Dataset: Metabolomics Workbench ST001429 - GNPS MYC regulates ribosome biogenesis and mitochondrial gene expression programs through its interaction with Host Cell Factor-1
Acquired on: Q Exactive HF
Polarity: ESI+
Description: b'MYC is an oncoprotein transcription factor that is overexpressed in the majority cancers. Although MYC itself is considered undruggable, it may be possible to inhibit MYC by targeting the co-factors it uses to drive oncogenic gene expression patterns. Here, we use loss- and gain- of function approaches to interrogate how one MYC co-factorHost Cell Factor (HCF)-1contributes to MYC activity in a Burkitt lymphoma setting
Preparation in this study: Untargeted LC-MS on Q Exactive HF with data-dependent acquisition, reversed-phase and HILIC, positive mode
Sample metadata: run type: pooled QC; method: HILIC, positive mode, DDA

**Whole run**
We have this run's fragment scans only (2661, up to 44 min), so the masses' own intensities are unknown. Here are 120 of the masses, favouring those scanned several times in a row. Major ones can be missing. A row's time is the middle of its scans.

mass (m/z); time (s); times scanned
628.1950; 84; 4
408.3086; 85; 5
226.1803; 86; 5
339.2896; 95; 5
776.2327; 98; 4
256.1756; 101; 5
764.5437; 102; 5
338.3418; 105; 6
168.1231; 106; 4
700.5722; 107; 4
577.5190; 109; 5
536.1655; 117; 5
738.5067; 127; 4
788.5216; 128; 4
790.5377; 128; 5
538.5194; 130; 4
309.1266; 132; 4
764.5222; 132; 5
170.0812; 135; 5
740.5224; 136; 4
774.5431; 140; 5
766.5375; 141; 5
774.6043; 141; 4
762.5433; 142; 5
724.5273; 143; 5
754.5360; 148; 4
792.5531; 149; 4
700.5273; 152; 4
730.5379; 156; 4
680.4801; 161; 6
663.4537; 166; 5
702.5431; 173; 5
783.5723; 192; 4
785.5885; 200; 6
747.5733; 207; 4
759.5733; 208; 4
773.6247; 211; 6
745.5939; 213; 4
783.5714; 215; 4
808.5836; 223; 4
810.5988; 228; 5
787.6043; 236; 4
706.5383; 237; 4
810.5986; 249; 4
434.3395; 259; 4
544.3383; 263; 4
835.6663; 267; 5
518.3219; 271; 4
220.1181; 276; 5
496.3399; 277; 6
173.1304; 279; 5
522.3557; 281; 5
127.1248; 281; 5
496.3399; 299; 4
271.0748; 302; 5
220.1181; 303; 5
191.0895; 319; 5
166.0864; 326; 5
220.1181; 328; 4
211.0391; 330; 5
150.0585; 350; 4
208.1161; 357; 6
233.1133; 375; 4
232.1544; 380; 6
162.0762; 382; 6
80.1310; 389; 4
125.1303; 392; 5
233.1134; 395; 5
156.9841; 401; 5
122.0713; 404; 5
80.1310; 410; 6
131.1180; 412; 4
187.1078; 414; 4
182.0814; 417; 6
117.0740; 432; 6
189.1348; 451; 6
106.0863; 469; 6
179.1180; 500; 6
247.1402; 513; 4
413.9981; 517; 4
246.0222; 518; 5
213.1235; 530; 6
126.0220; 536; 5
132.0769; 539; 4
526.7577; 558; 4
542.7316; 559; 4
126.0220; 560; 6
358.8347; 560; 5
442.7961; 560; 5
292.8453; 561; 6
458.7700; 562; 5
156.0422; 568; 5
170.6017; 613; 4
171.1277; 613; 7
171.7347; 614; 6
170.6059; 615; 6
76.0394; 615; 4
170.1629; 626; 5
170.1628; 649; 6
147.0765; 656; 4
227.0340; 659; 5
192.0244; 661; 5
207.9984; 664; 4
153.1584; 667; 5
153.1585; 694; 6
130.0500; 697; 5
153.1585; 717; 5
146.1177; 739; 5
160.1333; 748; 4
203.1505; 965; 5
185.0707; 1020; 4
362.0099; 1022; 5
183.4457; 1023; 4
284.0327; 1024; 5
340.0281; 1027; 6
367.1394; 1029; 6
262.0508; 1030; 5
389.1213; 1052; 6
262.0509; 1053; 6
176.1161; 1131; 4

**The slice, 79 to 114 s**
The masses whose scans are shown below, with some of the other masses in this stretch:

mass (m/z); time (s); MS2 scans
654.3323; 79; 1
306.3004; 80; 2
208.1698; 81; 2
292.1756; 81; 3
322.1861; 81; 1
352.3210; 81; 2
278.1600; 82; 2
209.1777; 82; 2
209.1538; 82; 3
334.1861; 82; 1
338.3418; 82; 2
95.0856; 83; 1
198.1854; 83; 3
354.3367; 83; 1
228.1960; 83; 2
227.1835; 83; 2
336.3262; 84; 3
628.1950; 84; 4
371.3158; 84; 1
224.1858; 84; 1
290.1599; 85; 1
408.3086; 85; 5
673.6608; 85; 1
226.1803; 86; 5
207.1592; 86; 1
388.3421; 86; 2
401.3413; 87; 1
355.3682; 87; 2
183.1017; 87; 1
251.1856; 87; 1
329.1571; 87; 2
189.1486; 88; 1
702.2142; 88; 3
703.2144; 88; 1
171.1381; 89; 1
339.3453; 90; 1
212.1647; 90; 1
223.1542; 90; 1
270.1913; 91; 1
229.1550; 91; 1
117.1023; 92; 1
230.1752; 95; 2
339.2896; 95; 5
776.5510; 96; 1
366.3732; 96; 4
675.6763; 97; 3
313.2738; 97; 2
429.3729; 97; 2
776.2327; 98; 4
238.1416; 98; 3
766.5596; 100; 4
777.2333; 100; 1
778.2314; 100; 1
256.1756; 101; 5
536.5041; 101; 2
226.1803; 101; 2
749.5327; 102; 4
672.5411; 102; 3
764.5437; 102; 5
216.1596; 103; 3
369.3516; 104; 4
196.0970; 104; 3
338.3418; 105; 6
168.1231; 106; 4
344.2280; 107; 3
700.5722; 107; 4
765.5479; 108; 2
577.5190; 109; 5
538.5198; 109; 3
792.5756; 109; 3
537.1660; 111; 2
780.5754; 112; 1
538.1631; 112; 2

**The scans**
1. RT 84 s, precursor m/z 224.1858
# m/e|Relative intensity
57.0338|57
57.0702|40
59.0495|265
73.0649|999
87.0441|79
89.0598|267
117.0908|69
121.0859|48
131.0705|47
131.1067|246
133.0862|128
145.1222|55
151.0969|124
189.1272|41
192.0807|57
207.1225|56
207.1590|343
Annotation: Likely Triethylene glycol monobutyl ether, CCCCOCCOCCOCCO (C10H22O4, [M+NH4]+).
Assigned peaks:
m/z 57.0338 C3H5O+
m/z 57.0702 C4H9+ (piece *CCCC)
m/z 59.0495 C3H7O+
m/z 73.0649 C4H9O+ (piece *OCCCC)
m/z 87.0441 C4H7O2+
m/z 89.0598 C4H9O2+ (piece *CCOCCO)
m/z 117.0908 C6H13O2+ (piece *OCCOCCCC)
m/z 121.0859 C5H13O3+ (piece *COCCOCCO)
m/z 131.1067 C7H15O2+ (piece *COCCOCCCC)
m/z 145.1222 C8H17O2+ (piece *CCOCCOCCCC)
m/z 151.0969 C6H15O4+ (piece *OCCOCCOCCO)
m/z 207.1590 C10H23O4+ loss of NH3
Ranked candidates for C10H22O4 [M+NH4]+:
Triethylene glycol monobutyl ether, CCCCOCCOCCOCCO (0.90)
something else (0.10)

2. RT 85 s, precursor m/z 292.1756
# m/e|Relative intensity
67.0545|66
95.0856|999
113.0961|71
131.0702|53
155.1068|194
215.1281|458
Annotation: Ion C13H26NO6+, likely [M+NH4]+ of C13H22O6; structure open.
Assigned peaks:
m/z 67.0545 C5H7+
m/z 95.0856 C7H11+
m/z 113.0961 C7H13O+
m/z 131.0702 C6H11O3+
m/z 155.1068 C9H15O2+
m/z 215.1281 C11H19O4+ loss of C2H7NO2

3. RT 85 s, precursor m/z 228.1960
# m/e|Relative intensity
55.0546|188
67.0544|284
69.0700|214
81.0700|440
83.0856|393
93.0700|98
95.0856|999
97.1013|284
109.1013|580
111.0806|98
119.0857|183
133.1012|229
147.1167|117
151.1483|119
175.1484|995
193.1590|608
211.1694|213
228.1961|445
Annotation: The ion is C13H26NO2+. Likely class: Fatty Acyls.
Assigned peaks:
m/z 55.0546 C4H7+
m/z 67.0544 C5H7+
m/z 69.0700 C5H9+
m/z 81.0700 C6H9+
m/z 83.0856 C6H11+
m/z 93.0700 C7H9+
m/z 95.0856 C7H11+
m/z 97.1013 C7H13+
m/z 109.1013 C8H13+
m/z 111.0806 C7H11O+
m/z 119.0857 C9H11+
m/z 133.1012 C10H13+
m/z 147.1167 C11H15+
m/z 151.1483 C11H19+ loss of C2H7NO2
m/z 175.1484 C13H19+ loss of 2 H2O + NH3
m/z 193.1590 C13H21O+ loss of H2O + NH3
m/z 211.1694 C13H23O2+ loss of NH3
m/z 228.1961 C13H26NO2+ precursor

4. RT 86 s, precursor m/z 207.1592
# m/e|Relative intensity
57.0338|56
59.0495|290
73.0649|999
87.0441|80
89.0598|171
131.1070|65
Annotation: Appears at about the same time as scan 1, and the two masses fit one molecule, C10H22O4, as [M+NH4]+ there and [M+H]+ here. So this ion is probably C10H23O4+.
Assigned peaks:
m/z 57.0338 C3H5O+
m/z 59.0495 C3H7O+
m/z 73.0649 C4H9O+
m/z 87.0441 C4H7O2+
m/z 89.0598 C4H9O2+
m/z 131.1070 C7H15O2+ loss of C3H8O2
Ranked candidates for C10H22O4 [M+H]+:
COCC(C)OCC(C)OCC(C)O (0.23)
3-[3-(3-methoxypropoxy)propoxy]propan-1-ol, COCCCOCCCOCCCO (0.05)
1-[1-(2-methoxypropoxy)propan-2-yloxy]propan-2-ol, COC(C)COCC(C)OCC(C)O (0.03)
something else (0.69)

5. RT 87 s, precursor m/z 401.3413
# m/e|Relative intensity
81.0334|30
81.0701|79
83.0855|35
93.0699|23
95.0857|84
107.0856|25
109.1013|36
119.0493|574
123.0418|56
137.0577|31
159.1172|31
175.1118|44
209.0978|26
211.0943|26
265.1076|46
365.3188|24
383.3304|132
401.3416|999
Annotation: The ion is C27H45O2+.
Assigned peaks:
m/z 81.0334 C5H5O+
m/z 81.0701 C6H9+
m/z 83.0855 C6H11+
m/z 93.0699 C7H9+
m/z 95.0857 C7H11+
m/z 107.0856 C8H11+
m/z 109.1013 C8H13+
m/z 119.0493 C8H7O+
m/z 159.1172 C12H15+
m/z 175.1118 C12H15O+
m/z 383.3304 C27H43O+ loss of H2O
m/z 401.3416 C27H45O2+ precursor

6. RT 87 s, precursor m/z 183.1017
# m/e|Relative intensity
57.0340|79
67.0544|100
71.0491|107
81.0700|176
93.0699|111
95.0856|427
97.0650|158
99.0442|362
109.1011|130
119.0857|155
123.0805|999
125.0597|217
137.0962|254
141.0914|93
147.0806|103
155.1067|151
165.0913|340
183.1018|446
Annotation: The ion is C10H15O3+.
Assigned peaks:
m/z 57.0340 C3H5O+
m/z 67.0544 C5H7+
m/z 71.0491 C4H7O+
m/z 81.0700 C6H9+
m/z 93.0699 C7H9+ loss of C3H6O3
m/z 95.0856 C7H11+ loss of C3H4O3
m/z 97.0650 C6H9O+ loss of C4H6O2
m/z 99.0442 C5H7O2+ loss of C5H8O
m/z 109.1011 C8H13+ loss of C2H2O3
m/z 119.0857 C9H11+ loss of CH2O2 + H2O
m/z 123.0805 C8H11O+ loss of C2H4O2
m/z 125.0597 C7H9O2+ loss of C3H6O
m/z 137.0962 C9H13O+ loss of CH2O2
m/z 141.0914 C8H13O2+ loss of C2H2O
m/z 147.0806 C10H11O+ loss of 2 H2O
m/z 155.1067 C9H15O2+ loss of CO
m/z 165.0913 C10H13O2+ loss of H2O
m/z 183.1018 C10H15O3+ precursor

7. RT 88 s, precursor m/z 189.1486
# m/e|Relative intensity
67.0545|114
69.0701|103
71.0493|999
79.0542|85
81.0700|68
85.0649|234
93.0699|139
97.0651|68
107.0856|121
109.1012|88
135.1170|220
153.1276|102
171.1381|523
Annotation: Ion C10H21O3+, likely [M+H]+ of C10H20O3; structure open.
Assigned peaks:
m/z 67.0545 C5H7+
m/z 69.0701 C5H9+
m/z 71.0493 C4H7O+
m/z 79.0542 C6H7+
m/z 81.0700 C6H9+
m/z 85.0649 C5H9O+
m/z 93.0699 C7H9+
m/z 97.0651 C6H9O+
m/z 107.0856 C8H11+
m/z 109.1012 C8H13+
m/z 135.1170 C10H15+ loss of 3 H2O
m/z 153.1276 C10H17O+ loss of 2 H2O
m/z 171.1381 C10H19O2+ loss of H2O
Ranked candidates for C10H20O3 [M+H]+:
10-Hydroxydecanoic acid, O=C(O)CCCCCCCCCO (0.06)
2,6-Dimethyl-7-octene-2,3,6-triol, C=CC(C)(O)CCC(O)C(C)(C)O (0.04)
something else (0.90)

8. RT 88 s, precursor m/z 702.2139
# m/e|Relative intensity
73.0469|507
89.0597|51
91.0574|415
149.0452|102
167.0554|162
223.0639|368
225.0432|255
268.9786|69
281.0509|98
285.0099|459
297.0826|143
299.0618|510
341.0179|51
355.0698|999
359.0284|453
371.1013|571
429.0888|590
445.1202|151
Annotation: Likely siloxane background ion.

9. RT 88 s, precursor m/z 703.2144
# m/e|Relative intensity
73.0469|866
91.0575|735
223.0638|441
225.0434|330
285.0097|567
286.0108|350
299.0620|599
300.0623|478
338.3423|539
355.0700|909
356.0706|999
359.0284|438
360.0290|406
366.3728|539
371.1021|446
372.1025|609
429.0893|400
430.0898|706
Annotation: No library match. Formula: undetermined.

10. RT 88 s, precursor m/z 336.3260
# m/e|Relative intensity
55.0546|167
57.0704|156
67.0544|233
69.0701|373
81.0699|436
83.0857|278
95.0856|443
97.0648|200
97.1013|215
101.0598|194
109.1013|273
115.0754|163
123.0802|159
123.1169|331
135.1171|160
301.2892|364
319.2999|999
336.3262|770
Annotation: The ion is C22H42NO+.
Assigned peaks:
m/z 55.0546 C4H7+
m/z 57.0704 C4H9+
m/z 67.0544 C5H7+
m/z 69.0701 C5H9+
m/z 81.0699 C6H9+
m/z 83.0857 C6H11+
m/z 95.0856 C7H11+
m/z 97.0648 C6H9O+
m/z 97.1013 C7H13+
m/z 109.1013 C8H13+
m/z 123.0802 C8H11O+
m/z 123.1169 C9H15+
m/z 135.1171 C10H15+
m/z 301.2892 C22H37+ loss of H2O + NH3
m/z 319.2999 C22H39O+ loss of NH3
m/z 336.3262 C22H42NO+ precursor

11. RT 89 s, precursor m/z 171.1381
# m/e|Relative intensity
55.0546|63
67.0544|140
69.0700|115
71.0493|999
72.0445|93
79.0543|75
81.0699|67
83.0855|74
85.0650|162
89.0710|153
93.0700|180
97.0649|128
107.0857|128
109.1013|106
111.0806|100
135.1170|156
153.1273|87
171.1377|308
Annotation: Elutes with scan 7, and together they fit one molecule, C10H20O3, as [M+H]+ there and [M+H-H2O]+ here. So this ion is probably C10H19O2+.
Assigned peaks:
m/z 55.0546 C4H7+
m/z 67.0544 C5H7+
m/z 69.0700 C5H9+
m/z 71.0493 C4H7O+
m/z 79.0543 C6H7+
m/z 81.0699 C6H9+ loss of C4H10O2
m/z 83.0855 C6H11+ loss of C4H8O2
m/z 85.0650 C5H9O+ loss of C5H10O
m/z 93.0700 C7H9+
m/z 97.0649 C6H9O+ loss of C4H10O
m/z 107.0857 C8H11+
m/z 109.1013 C8H13+ loss of C2H6O2
m/z 111.0806 C7H11O+ loss of C3H8O
m/z 135.1170 C10H15+ loss of 2 H2O
m/z 153.1273 C10H17O+ loss of H2O
m/z 171.1377 C10H19O2+ precursor

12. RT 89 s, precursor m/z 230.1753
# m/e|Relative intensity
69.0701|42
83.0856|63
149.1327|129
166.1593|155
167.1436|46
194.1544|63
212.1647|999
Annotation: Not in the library, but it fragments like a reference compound (CCCC(C)CC(CN)CC(=O)O) offset by +42.0106 = +C2H2O. 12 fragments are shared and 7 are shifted. Formula C12H23NO3, [M+H]+. The scaffold is a hypothesis.
Assigned peaks:
m/z 69.0701 C5H9+
m/z 83.0856 C6H11+
m/z 167.1436 C11H19O+ loss of CH5NO2
m/z 194.1544 C12H20NO+ loss of 2 H2O
m/z 212.1647 C12H22NO2+ loss of H2O

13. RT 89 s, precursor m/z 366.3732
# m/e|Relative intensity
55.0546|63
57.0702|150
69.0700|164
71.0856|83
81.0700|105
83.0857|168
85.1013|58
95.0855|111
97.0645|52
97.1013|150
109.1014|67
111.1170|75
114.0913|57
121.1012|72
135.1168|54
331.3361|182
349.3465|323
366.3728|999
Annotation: The ion is C24H48NO+.
Assigned peaks:
m/z 55.0546 C4H7+
m/z 57.0702 C4H9+
m/z 69.0700 C5H9+
m/z 71.0856 C5H11+
m/z 81.0700 C6H9+
m/z 83.0857 C6H11+
m/z 85.1013 C6H13+
m/z 95.0855 C7H11+
m/z 97.0645 C6H9O+
m/z 97.1013 C7H13+
m/z 109.1014 C8H13+
m/z 111.1170 C8H15+
m/z 114.0913 C6H12NO+
m/z 121.1012 C9H13+
m/z 135.1168 C10H15+
m/z 331.3361 C24H43+ loss of H2O + NH3
m/z 349.3465 C24H45O+ loss of NH3
m/z 366.3728 C24H48NO+ precursor

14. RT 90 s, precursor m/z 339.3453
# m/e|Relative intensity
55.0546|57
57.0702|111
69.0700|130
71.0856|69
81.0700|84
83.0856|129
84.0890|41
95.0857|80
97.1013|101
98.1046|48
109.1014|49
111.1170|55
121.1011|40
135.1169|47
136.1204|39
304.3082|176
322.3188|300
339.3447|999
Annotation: The ion is C22H44NO+. The selected precursor is its M+1 isotope peak.

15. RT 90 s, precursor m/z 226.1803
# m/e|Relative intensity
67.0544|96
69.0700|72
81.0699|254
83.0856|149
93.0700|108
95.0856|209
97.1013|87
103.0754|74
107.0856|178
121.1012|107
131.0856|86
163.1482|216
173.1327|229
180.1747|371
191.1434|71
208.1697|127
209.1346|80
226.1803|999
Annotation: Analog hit: Brassylic acid | O=C(O)CCCCCCCCCCCC(=O)O | [M+H-H2O]+ | delta -0.9840 | +HN -O. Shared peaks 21, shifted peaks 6. That gives C13H24NO2+. The formula is firmer than the structure.
Assigned peaks:
m/z 81.0699 C6H9+
m/z 83.0856 C6H11+
m/z 93.0700 C7H9+
m/z 95.0856 C7H11+
m/z 97.1013 C7H13+
m/z 107.0856 C8H11+
m/z 121.1012 C9H13+
m/z 131.0856 C10H11+
m/z 163.1482 C12H19+ loss of CH5NO2
m/z 173.1327 C13H17+ loss of 2 H2O + NH3
m/z 180.1747 C12H22N+ loss of CH2O2
m/z 191.1434 C13H19O+ loss of H2O + NH3
m/z 208.1697 C13H22NO+ loss of H2O
m/z 226.1803 C13H24NO2+ precursor

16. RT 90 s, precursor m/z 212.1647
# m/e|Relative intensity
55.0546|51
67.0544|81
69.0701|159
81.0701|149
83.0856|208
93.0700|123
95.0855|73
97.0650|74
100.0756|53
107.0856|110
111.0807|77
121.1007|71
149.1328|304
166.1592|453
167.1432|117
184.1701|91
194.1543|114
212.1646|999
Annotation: Appears at about the same time as scan 12, and the two masses fit one molecule, C12H23NO3, as [M+H]+ there and [M+H-H2O]+ here. So this ion is probably C12H22NO2+.
Assigned peaks:
m/z 55.0546 C4H7+
m/z 67.0544 C5H7+
m/z 69.0701 C5H9+
m/z 81.0701 C6H9+
m/z 83.0856 C6H11+
m/z 93.0700 C7H9+
m/z 95.0855 C7H11+
m/z 97.0650 C6H9O+
m/z 107.0856 C8H11+
m/z 111.0807 C7H11O+
m/z 121.1007 C9H13+ loss of C3H9NO2
m/z 149.1328 C11H17+ loss of CH5NO2
m/z 166.1592 C11H20N+ loss of CH2O2
m/z 167.1432 C11H19O+ loss of CH3NO
m/z 212.1646 C12H22NO2+ precursor

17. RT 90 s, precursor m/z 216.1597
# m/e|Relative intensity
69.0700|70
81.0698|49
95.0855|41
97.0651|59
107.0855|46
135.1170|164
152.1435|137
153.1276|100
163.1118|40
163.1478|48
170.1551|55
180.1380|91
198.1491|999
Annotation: Ion C11H22NO3+, likely [M+H]+ of C11H21NO3; structure open.
Assigned peaks:
m/z 69.0700 C5H9+
m/z 81.0698 C6H9+
m/z 95.0855 C7H11+
m/z 97.0651 C6H9O+
m/z 107.0855 C8H11+
m/z 135.1170 C10H15+
m/z 152.1435 C10H18N+ loss of CH2O2 + H2O
m/z 153.1276 C10H17O+ loss of CH5NO2
m/z 163.1118 C11H15O+ loss of 2 H2O + NH3
m/z 180.1380 C11H18NO+ loss of 2 H2O
m/z 198.1491 C11H20NO2+ loss of H2O
Ranked candidates for C11H21NO3 [M+H]+:
11-amino-11-oxoundecanoic acid, NC(=O)CCCCCCCCCC(=O)O (in silico) (0.19)
11-amino-2-oxoundecanoic acid, NCCCCCCCCCC(=O)C(=O)O (0.03)
something else (0.78)

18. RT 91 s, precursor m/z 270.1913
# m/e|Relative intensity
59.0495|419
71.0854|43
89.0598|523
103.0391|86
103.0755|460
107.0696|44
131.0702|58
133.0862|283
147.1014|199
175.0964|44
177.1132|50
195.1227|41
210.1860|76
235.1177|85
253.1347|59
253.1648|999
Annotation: 2,5,8,11,14-Pentaoxahexadecan-16-ol, COCCOCCOCCOCCOCCO; C11H24O6, [M+NH4]+. No standard was run.
Assigned peaks:
m/z 59.0495 C3H7O+
m/z 71.0854 C5H11+
m/z 89.0598 C4H9O2+
m/z 103.0391 C4H7O3+
m/z 103.0755 C5H11O2+ (piece *CCOCCOC)
m/z 107.0696 C4H11O3+ (piece *OCCOCCO)
m/z 131.0702 C6H11O3+
m/z 133.0862 C6H13O3+
m/z 147.1014 C7H15O3+ (piece *CCOCCOCCOC)
m/z 175.0964 C8H15O4+
m/z 177.1132 C8H17O4+
m/z 195.1227 C8H19O5+ (piece *OCCOCCOCCOCCO)
m/z 253.1648 C11H25O6+ loss of NH3
Ranked candidates for C11H24O6 [M+NH4]+:
2,5,8,11,14-Pentaoxahexadecan-16-ol, COCCOCCOCCOCCOCCO (0.91)
something else (0.09)

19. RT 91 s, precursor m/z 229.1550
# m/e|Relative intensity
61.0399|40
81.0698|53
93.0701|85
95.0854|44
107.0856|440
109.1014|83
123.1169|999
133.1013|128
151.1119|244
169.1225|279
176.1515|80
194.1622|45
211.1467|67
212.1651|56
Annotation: Ion C11H21N2O3+, likely [M+H]+ of C11H20N2O3; structure open.
Assigned peaks:
m/z 81.0698 C6H9+
m/z 93.0701 C7H9+
m/z 95.0854 C7H11+
m/z 107.0856 C8H11+
m/z 109.1014 C8H13+
m/z 123.1169 C9H15+
m/z 133.1013 C10H13+
m/z 151.1119 C10H15O+ loss of CH6N2O2
m/z 169.1225 C10H17O2+ loss of CH4N2O

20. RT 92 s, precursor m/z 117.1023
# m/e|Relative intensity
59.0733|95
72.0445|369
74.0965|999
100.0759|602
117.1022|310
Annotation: Likely 1,1-diethylurea, CCN(CC)C(N)=O (C5H12N2O, [M+H]+).
Assigned peaks:
m/z 72.0445 C3H6NO+ loss of C2H7N
m/z 74.0965 C4H12N+ loss of HNCO
m/z 100.0759 C5H10NO+ loss of NH3
m/z 117.1022 C5H13N2O+ precursor
Ranked candidates for C5H12N2O [M+H]+:
1,1-diethylurea, CCN(CC)C(N)=O (0.75)
something else (0.25)

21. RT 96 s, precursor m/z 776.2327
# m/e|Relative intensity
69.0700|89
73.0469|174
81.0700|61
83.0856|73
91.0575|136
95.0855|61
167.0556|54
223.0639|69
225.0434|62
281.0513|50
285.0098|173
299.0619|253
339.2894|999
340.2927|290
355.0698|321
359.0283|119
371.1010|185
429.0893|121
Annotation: Likely siloxane background ion.

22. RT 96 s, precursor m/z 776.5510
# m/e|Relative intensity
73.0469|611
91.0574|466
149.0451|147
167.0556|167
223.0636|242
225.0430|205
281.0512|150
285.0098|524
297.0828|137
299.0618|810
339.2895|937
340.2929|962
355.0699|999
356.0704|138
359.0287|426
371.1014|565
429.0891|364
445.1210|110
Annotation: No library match. Formula: undetermined.

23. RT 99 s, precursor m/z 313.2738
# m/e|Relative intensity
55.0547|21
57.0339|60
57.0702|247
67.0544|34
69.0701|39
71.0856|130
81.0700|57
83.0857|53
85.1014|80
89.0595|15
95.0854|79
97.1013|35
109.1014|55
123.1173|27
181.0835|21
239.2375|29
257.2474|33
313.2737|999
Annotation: The ion is C19H37O3+. Likely class: Glycerolipids. Possibly formed in the source.
Assigned peaks:
m/z 55.0547 C4H7+
m/z 57.0339 C3H5O+
m/z 57.0702 C4H9+
m/z 67.0544 C5H7+
m/z 69.0701 C5H9+
m/z 71.0856 C5H11+
m/z 81.0700 C6H9+
m/z 83.0857 C6H11+
m/z 85.1014 C6H13+
m/z 95.0854 C7H11+
m/z 97.1013 C7H13+
m/z 109.1014 C8H13+
m/z 123.1173 C9H15+
m/z 239.2375 C16H31O+ loss of C3H6O2
m/z 257.2474 C16H33O2+ loss of C3H4O
m/z 313.2737 C19H37O3+ precursor

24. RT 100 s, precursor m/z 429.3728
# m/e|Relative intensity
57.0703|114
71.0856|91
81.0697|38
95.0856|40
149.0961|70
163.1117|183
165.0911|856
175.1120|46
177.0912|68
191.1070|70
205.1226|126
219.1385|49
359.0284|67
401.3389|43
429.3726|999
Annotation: The ion is C29H49O2+.
Assigned peaks:
m/z 57.0703 C4H9+
m/z 71.0856 C5H11+
m/z 81.0697 C6H9+
m/z 95.0856 C7H11+
m/z 149.0961 C10H13O+
m/z 163.1117 C11H15O+
m/z 165.0911 C10H13O2+
m/z 175.1120 C12H15O+
m/z 177.0912 C11H13O2+
m/z 191.1070 C12H15O2+
m/z 205.1226 C13H17O2+
m/z 219.1385 C14H19O2+
m/z 429.3726 C29H49O2+ precursor
Ranked candidates:
Cc1c(C)c2c(c(C)c1O)C=CC(C)(CCCC(C)CCCC(C)CCCC(C)C)O2 as [M+H]+ (0.12)
Tocopherylquinone, CC1=C(C)C(=O)C(CCC(C)(O)CCCC(C)CCCC(C)CCCC(C)C)=C(C)C1=O as [M+H-H2O]+ (0.09)
Cc1c(C)c2c(c(C)c1O)CCC(C)(CCCC(C)CCCC(C)CCCC(C)(C)O)O2 as [M+H-H2O]+ (0.04)
13-hydroxy-alpha-tocopherol, Cc1c(C)c2c(c(C)c1O)CCC(C)(CCCC(C)CCCC(C)CCCC(C)CO)O2 as [M+H-H2O]+ (0.03)
something else (0.72)

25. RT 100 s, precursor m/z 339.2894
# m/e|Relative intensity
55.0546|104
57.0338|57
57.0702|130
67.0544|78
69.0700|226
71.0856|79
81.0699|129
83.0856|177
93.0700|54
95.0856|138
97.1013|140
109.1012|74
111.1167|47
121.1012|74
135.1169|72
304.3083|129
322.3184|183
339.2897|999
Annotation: The ion is C21H39O3+.
Assigned peaks:
m/z 55.0546 C4H7+
m/z 57.0338 C3H5O+
m/z 57.0702 C4H9+
m/z 67.0544 C5H7+
m/z 69.0700 C5H9+
m/z 71.0856 C5H11+
m/z 81.0699 C6H9+
m/z 83.0856 C6H11+
m/z 93.0700 C7H9+
m/z 95.0856 C7H11+
m/z 97.1013 C7H13+
m/z 109.1012 C8H13+
m/z 111.1167 C8H15+
m/z 121.1012 C9H13+
m/z 135.1169 C10H15+
m/z 339.2897 C21H39O3+ precursor

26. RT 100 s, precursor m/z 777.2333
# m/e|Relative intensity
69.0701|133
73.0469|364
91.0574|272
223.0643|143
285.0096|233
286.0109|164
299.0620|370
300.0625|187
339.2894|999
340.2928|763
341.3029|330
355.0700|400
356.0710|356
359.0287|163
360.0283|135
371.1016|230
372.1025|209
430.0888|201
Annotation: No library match. Formula: undetermined. By mass alone: 69.0701 C5H9+.

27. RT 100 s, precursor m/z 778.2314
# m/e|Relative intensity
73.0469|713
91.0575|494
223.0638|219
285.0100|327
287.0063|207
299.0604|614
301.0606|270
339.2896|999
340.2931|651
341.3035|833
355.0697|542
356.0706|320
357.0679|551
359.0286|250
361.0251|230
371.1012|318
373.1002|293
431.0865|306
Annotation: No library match. Formula: undetermined.

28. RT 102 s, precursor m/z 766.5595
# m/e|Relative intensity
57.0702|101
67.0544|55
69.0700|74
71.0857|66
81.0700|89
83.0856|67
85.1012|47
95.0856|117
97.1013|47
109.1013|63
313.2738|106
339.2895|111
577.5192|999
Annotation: phosphatidylglycerol (or its isomer BMP); PG 34:1; C40H77O10P; [M+NH4]+.
Assigned peaks:
m/z 57.0702 C4H9+
m/z 67.0544 C5H7+
m/z 69.0700 C5H9+
m/z 71.0857 C5H11+
m/z 81.0700 C6H9+
m/z 83.0856 C6H11+
m/z 85.1012 C6H13+
m/z 95.0856 C7H11+
m/z 97.1013 C7H13+
m/z 109.1013 C8H13+
m/z 313.2738 C19H37O3+
m/z 339.2895 C21H39O3+
m/z 577.5192 C37H69O4+

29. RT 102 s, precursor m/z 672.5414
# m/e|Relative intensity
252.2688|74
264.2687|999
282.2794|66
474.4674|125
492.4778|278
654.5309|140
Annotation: The fragments point to hexosylceramide: HexCer 18:1;O2/14:0, C38H73NO8, [M+H]+.
Assigned peaks:
m/z 252.2688 C17H34N+
m/z 264.2687 C18H34N+
m/z 282.2794 C18H36NO+
m/z 474.4674 C32H60NO+
m/z 492.4778 C32H62NO2+
m/z 654.5309 C38H72NO7+ loss of H2O

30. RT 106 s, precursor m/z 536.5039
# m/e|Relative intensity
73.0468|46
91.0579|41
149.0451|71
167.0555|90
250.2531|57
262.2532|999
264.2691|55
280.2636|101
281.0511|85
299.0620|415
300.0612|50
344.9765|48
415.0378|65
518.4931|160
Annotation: Ion C34H66NO3+, likely [M+H]+ of C34H65NO3; structure open. A better scan would help confirm this.
Assigned peaks:
m/z 250.2531 C17H32N+
m/z 262.2532 C18H32N+
m/z 264.2691 C18H34N+
m/z 280.2636 C18H34NO+
m/z 518.4931 C34H64NO2+ loss of H2O

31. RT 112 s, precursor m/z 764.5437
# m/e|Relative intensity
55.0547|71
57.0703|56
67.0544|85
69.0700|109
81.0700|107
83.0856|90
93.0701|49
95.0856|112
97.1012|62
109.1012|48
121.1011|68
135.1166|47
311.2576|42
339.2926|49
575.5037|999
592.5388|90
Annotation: Lipid: PG 34:2 (C40H75O10P, [M+NH4]+).
Assigned peaks:
m/z 55.0547 C4H7+
m/z 57.0703 C4H9+
m/z 67.0544 C5H7+
m/z 69.0700 C5H9+
m/z 81.0700 C6H9+
m/z 83.0856 C6H11+
m/z 93.0701 C7H9+
m/z 95.0856 C7H11+
m/z 97.1012 C7H13+
m/z 109.1012 C8H13+
m/z 121.1011 C9H13+
m/z 135.1166 C10H15+
m/z 311.2576 C19H35O3+
m/z 575.5037 C37H67O4+

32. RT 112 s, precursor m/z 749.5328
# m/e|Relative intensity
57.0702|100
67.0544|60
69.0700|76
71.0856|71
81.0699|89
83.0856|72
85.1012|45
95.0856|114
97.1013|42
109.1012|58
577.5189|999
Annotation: Appears at about the same time as scan 28, and together they fit one molecule, C40H77O10P, as [M+NH4]+ there and [M+H]+ here. That would make the ion C40H78O10P+.
Assigned peaks:
m/z 57.0702 C4H9+
m/z 67.0544 C5H7+
m/z 69.0700 C5H9+
m/z 71.0856 C5H11+
m/z 81.0699 C6H9+
m/z 83.0856 C6H11+
m/z 85.1012 C6H13+
m/z 95.0856 C7H11+
m/z 97.1013 C7H13+
m/z 109.1012 C8H13+
m/z 577.5189 C37H69O4+

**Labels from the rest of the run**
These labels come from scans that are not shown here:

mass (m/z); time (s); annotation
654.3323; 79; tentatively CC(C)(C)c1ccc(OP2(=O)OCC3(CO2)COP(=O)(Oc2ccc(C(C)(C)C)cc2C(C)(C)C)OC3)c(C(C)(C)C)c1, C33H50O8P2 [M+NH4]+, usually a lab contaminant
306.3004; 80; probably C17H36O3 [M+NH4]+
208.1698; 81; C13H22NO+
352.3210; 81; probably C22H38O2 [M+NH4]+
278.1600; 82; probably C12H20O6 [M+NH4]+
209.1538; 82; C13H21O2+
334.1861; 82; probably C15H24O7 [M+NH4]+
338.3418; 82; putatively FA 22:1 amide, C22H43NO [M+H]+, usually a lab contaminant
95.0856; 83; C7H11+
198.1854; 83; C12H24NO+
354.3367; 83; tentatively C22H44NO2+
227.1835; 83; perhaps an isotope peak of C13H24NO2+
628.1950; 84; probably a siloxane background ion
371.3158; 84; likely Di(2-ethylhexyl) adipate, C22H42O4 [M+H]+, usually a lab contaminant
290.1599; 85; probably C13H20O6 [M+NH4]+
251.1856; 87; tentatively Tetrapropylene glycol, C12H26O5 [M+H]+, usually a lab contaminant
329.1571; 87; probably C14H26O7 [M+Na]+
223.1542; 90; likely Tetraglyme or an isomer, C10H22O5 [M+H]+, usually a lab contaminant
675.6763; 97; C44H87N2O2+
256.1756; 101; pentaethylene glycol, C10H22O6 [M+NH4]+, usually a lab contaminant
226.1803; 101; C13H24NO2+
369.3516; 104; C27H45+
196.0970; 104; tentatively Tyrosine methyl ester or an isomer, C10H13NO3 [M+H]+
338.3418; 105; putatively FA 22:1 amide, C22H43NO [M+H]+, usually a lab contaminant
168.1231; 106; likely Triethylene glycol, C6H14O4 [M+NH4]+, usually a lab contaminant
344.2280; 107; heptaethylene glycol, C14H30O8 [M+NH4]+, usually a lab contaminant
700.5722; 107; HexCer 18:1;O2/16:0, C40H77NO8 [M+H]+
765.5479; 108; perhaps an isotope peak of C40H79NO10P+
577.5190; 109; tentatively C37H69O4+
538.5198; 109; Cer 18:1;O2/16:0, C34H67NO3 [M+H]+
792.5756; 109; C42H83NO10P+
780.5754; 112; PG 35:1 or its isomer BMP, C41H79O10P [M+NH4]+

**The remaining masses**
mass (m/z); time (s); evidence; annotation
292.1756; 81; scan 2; probably C13H22O6 [M+NH4]+
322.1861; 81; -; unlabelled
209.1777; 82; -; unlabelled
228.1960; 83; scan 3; C13H26NO2+
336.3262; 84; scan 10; C22H42NO+
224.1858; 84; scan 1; likely Triethylene glycol monobutyl ether, C10H22O4 [M+NH4]+, usually a lab contaminant
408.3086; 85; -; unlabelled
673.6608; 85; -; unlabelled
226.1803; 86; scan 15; C13H24NO2+
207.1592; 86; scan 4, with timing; probably [M+H]+ of the molecule that gives 224.1858 (likely Triethylene glycol monobutyl ether), usually a lab contaminant
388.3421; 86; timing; probably [M+NH4]+ of the molecule that gives 371.3158 (likely Di(2-ethylhexyl) adipate), usually a lab contaminant
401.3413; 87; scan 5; C27H45O2+
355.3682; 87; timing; probably [M+NH4]+ of the molecule that gives 338.3418 (putatively FA 22:1 amide), usually a lab contaminant
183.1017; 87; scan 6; C10H15O3+
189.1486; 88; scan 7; probably C10H20O3 [M+H]+
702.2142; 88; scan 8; probably a siloxane background ion
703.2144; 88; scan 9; unlabelled
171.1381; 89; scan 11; C10H19O2+
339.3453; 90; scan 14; perhaps an isotope peak of C22H44NO+
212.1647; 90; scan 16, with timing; probably [M+H-H2O]+ of the molecule that gives 230.1752 (C12H23NO3)
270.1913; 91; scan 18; 2,5,8,11,14-Pentaoxahexadecan-16-ol, C11H24O6 [M+NH4]+, usually a lab contaminant
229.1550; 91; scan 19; probably C11H20N2O3 [M+H]+
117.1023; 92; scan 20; likely 1,1-diethylurea, C5H12N2O [M+H]+, usually a lab contaminant
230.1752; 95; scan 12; probably C12H23NO3 [M+H]+
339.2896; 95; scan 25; C21H39O3+
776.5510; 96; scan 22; unlabelled
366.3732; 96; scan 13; C24H48NO+
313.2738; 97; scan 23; C19H37O3+
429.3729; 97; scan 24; C29H49O2+
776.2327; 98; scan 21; probably a siloxane background ion
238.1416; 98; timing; probably [M+Na]+ of the molecule that gives 216.1596 (C11H21NO3)
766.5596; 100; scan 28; PG 34:1 or its isomer BMP, C40H77O10P [M+NH4]+
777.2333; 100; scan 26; unlabelled
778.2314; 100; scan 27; unlabelled
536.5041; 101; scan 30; probably C34H65NO3 [M+H]+
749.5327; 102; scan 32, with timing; probably [M+H]+ of the molecule that gives 766.5596 (PG 34:1 or its isomer BMP)
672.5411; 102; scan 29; HexCer 18:1;O2/14:0, C38H73NO8 [M+H]+
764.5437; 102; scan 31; PG 34:2 or its isomer BMP, C40H75O10P [M+NH4]+
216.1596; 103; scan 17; probably C11H21NO3 [M+H]+
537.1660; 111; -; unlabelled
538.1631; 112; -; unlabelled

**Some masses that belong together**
- At 82 s, 2 masses probably come from one molecule, putatively FA 22:1 amide (C22H43NO), usually a lab contaminant: 338.3418 [M+H]+ and 355.3682 [M+NH4]+.
- At 84 s, 2 masses probably come from one molecule, likely Di(2-ethylhexyl) adipate (C22H42O4), usually a lab contaminant: 371.3158 [M+H]+ and 388.3421 [M+NH4]+.
- At 84 s, 2 masses probably come from one molecule, likely Triethylene glycol monobutyl ether (C10H22O4), usually a lab contaminant: 224.1858 [M+NH4]+ and 207.1592 [M+H]+.
- At 95 s, 2 masses probably come from one molecule, C12H23NO3: 230.1752 [M+H]+ and 212.1647 [M+H-H2O]+.
- At 100 s, 2 masses probably come from one molecule, PG 34:1 or its isomer BMP (C40H77O10P): 766.5596 [M+NH4]+ and 749.5327 [M+H]+.
- At 103 s, 2 masses probably come from one molecule, C11H21NO3: 216.1596 [M+H]+ and 238.1416 [M+Na]+.